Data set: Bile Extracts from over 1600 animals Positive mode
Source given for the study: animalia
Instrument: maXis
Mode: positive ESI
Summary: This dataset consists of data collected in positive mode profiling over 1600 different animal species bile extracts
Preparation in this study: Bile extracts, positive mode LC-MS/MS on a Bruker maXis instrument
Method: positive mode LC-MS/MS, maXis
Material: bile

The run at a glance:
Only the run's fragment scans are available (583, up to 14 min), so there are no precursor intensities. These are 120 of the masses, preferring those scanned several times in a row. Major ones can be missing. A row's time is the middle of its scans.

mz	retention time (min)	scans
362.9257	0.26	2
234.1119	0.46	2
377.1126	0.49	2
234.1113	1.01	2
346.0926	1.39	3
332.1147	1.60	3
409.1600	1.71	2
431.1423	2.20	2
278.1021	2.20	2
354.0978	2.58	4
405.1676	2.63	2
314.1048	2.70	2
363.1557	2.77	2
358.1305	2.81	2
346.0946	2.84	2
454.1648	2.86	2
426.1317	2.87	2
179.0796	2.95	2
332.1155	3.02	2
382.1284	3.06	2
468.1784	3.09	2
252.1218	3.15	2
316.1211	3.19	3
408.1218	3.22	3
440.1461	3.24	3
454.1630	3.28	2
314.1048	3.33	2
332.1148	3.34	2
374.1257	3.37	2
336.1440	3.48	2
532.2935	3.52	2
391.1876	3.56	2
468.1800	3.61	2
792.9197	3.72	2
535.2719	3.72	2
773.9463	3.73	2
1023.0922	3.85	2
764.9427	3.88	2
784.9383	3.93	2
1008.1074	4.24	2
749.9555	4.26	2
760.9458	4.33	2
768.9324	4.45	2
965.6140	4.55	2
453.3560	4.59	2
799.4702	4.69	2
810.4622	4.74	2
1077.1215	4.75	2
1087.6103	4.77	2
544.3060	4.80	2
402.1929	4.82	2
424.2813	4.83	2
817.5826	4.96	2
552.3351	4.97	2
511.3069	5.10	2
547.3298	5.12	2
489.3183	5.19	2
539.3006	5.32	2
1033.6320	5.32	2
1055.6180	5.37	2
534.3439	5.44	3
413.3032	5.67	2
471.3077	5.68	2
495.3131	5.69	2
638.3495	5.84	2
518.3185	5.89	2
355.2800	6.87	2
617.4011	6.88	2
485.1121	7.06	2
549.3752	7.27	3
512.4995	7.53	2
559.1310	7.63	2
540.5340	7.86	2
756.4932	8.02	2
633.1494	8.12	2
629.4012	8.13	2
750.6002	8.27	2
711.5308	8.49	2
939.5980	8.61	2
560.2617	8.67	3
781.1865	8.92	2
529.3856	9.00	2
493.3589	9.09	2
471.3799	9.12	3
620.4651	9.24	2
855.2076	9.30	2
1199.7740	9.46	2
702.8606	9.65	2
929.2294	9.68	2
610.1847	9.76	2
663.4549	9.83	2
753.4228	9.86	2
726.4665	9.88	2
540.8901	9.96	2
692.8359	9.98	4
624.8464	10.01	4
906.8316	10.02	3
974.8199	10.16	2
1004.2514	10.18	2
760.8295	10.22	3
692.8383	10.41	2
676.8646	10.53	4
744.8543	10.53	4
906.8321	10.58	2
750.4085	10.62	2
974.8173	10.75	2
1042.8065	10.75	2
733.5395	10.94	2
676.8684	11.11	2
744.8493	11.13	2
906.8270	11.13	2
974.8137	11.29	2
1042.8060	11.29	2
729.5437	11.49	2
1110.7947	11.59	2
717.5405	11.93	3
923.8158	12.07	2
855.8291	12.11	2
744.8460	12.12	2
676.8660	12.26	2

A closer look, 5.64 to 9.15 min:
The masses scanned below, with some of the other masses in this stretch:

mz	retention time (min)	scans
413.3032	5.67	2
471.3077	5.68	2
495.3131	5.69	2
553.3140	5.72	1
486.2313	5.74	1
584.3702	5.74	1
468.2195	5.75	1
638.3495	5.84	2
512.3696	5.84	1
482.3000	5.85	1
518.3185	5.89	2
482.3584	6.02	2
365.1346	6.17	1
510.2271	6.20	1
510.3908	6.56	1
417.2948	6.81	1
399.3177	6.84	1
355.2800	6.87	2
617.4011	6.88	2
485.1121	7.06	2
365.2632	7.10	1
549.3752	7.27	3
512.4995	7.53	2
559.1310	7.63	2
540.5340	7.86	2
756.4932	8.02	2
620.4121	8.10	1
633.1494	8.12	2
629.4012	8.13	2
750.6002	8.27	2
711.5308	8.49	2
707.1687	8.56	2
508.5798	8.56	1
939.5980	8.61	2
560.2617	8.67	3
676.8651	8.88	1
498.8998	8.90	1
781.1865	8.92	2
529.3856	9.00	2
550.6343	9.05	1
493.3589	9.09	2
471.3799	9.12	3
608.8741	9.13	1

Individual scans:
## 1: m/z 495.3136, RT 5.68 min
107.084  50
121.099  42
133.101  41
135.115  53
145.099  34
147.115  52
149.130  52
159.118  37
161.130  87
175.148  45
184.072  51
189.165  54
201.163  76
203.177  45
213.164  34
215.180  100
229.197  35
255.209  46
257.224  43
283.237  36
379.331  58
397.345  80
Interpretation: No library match. Formula: undetermined. Small ions: 133.101 C10H13+.

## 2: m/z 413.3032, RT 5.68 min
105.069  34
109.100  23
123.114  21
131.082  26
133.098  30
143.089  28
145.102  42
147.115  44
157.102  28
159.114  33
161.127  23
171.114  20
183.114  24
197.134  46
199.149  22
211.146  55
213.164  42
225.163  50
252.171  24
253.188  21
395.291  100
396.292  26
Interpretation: Ion formula C27H41O3+; adduct and structure open. A better scan would help confirm this.

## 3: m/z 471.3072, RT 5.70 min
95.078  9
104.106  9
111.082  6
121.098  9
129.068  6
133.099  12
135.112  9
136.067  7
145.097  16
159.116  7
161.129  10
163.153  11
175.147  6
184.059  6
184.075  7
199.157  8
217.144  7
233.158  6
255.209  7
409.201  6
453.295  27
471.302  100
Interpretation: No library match. Formula: undetermined. Neutral losses: H2O to 453.295. Small ions: 159.116 C12H15+, 135.112 C5H15N2O2+, 104.106 C5H14NO+.

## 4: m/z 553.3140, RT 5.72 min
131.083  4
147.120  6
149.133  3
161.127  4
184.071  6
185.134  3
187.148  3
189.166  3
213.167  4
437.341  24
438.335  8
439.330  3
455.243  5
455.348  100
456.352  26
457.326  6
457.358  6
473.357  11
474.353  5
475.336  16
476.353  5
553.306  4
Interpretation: Ion C28H50NaO7S+, likely [M+Na]+ of C28H50O7S; structure open.
Fragment ions: 475.336 C27H48NaO5+ (loss of CH2O2S); 473.357 C28H50NaO4+ (loss of SO3); 457.326 C27H46NaO4+ (loss of CH4O3S); 455.348 C28H48NaO3+ (loss of H2O4S); 147.120 C8H19S+

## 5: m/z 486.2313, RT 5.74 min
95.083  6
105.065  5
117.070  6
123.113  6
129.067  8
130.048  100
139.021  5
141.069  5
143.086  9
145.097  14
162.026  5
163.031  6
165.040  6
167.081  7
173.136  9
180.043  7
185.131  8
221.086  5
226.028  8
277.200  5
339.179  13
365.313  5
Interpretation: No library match. Formula: undetermined. Small ions: 143.086 C11H11+, 141.069 C11H9+, 117.070 C9H9+, 105.065 C3H9N2O2+.

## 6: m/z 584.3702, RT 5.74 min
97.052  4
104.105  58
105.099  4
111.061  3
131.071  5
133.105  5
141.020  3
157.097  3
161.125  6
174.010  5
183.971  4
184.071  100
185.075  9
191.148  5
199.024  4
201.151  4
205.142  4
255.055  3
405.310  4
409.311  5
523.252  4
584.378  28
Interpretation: [M+H]+ of LPC 23:5, C31H54NO7P (rule-based lipid annotation). Double-bond position and branching are not determined.
Fragment ions: 409.311 C28H41O2+

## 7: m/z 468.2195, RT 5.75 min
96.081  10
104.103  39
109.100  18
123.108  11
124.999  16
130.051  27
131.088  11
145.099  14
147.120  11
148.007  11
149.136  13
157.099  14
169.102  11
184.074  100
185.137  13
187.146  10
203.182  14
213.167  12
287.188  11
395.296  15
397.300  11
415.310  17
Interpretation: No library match. Formula: undetermined. Small ions: 96.081 C6H10N+.

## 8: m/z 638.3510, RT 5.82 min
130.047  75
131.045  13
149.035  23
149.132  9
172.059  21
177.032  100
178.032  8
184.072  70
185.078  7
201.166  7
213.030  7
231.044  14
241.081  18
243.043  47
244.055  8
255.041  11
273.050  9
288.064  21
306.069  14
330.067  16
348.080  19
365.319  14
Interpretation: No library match. Formula: undetermined. Small ions: 149.132 C11H17+.

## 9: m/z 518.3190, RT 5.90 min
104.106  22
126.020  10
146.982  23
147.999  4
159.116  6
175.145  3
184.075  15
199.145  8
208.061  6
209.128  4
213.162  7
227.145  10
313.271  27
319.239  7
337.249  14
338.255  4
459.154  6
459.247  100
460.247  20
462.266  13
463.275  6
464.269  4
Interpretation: A weak lead: LPC 16:0, C24H50NO7P, [M+Na]+.
Fragment ions: 459.247 C21H41NaO7P+ (loss of C3H9N); 313.271 C19H37O3+; 184.075 C12H10NO+; 159.116 C12H15+; 146.982 C2H5NaO4P+; 104.106 C5H14NO+

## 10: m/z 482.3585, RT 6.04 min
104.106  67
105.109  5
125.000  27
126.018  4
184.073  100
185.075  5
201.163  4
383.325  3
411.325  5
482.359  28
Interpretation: Likely the lipid LPC O-16:0 (C24H52NO6P, [M+H]+).
Fragment ions: 482.359 precursor; 184.073 C5H15NO4P+; 125.000 C2H6O4P+; 104.106 C5H14NO+

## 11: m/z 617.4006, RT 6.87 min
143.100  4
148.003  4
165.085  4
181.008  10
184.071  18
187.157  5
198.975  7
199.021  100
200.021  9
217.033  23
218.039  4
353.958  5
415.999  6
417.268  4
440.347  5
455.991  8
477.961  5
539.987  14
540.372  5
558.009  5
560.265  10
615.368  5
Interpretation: Ion formula probably C34H58NaO8+.
Fragment ions: 199.021 C6H8NaO6+

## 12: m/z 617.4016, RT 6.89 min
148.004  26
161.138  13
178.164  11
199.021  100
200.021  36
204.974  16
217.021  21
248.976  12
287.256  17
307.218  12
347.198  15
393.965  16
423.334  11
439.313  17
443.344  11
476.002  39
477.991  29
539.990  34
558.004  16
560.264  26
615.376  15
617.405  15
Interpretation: Ion formula probably C34H58NaO8+. Some main peaks are unassigned, so the spectrum may be mixed.

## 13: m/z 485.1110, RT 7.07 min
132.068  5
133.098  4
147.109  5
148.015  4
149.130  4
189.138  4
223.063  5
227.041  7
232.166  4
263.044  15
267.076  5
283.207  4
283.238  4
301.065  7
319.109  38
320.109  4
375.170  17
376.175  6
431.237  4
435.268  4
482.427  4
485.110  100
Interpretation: Ion formula probably C23H21F3N2NaO3S+. This ion alone may not settle the call.
Fragment ions: 485.110 precursor; 223.063 C12H9FN2Na+; 189.138 C12H17N2+

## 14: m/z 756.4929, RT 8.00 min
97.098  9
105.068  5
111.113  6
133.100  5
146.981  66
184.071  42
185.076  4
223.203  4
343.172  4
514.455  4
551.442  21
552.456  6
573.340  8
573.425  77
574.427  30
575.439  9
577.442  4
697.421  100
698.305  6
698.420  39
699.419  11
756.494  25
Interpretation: Ion C42H72NNaO7P+, likely [M+Na]+ of C42H72NO7P; structure open.
Fragment ions: 756.494 precursor; 699.419 C38H63NNaO7P+•; 697.421 C39H63NaO7P+ (loss of C3H9N); 146.981 C2H5NaO4P+; 133.100 C10H13+

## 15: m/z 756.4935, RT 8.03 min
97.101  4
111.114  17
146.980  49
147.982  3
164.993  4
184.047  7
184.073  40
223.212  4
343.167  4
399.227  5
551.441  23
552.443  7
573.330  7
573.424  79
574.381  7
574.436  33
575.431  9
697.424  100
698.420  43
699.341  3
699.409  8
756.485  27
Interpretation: Ion formula probably C42H72NNaO7P+.

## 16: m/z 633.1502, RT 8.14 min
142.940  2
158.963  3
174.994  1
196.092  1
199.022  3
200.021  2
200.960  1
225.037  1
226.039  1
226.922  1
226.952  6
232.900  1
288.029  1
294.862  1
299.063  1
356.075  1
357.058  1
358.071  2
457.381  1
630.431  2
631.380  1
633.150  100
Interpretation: Likely siloxane background ion. A better scan would help confirm this.

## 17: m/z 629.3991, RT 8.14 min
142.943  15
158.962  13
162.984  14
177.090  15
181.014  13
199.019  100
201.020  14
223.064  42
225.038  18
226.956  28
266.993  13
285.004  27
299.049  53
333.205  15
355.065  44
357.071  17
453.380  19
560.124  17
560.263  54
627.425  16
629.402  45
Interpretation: Ion formula C35H58NaO8+; adduct and structure open. A better scan would help confirm this.

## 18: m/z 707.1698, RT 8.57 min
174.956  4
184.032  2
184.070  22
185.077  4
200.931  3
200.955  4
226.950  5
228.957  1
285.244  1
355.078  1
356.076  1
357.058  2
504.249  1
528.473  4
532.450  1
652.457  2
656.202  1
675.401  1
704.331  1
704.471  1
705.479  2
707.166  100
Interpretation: Likely siloxane background ion. A better scan would help confirm this.

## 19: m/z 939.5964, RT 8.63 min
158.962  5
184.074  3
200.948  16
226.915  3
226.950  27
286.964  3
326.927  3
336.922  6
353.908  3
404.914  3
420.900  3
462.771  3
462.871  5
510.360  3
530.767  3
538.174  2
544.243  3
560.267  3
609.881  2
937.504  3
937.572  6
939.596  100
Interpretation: Ion formula probably C51H88O13P+. A better scan would help confirm this.

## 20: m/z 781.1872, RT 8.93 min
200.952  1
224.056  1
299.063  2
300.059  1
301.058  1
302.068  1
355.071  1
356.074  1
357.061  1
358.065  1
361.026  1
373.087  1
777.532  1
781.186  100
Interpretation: Likely siloxane background ion. A better scan would help confirm this.

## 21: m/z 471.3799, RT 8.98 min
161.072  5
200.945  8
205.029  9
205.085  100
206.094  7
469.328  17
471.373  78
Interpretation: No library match. Formula candidates: C26H51N2O5+ 0.10.

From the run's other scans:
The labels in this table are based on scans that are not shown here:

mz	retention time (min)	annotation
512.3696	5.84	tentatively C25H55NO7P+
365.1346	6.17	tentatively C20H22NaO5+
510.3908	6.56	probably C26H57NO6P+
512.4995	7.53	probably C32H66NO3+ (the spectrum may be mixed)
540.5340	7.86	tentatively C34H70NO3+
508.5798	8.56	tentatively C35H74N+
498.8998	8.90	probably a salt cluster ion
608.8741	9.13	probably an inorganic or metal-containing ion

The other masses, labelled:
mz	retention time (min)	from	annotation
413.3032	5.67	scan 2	probably C27H41O3+
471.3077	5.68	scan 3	no label
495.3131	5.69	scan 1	no label
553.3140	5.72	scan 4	probably C28H50O7S [M+Na]+
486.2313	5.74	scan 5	no label
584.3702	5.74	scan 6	LPC 23:5, C31H54NO7P [M+H]+
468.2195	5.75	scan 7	no label
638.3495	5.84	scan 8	no label
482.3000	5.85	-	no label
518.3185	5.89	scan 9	tentatively LPC 16:0, C24H50NO7P [M+Na]+
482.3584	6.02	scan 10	likely LPC O-16:0, C24H52NO6P [M+H]+
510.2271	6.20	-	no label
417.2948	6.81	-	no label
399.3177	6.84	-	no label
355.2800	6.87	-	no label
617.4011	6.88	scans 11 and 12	tentatively C34H58NaO8+
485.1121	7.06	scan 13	tentatively C23H21F3N2NaO3S+
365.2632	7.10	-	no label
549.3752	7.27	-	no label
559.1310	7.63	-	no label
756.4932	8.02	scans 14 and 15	probably C42H72NO7P [M+Na]+
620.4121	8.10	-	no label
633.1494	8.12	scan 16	probably a siloxane background ion
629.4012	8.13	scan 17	probably C35H58NaO8+
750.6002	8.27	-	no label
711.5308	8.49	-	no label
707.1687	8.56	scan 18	probably a siloxane background ion
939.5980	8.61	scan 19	tentatively C51H88O13P+
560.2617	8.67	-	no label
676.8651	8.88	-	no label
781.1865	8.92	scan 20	probably a siloxane background ion
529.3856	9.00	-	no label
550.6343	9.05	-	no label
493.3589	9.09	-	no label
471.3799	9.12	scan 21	no label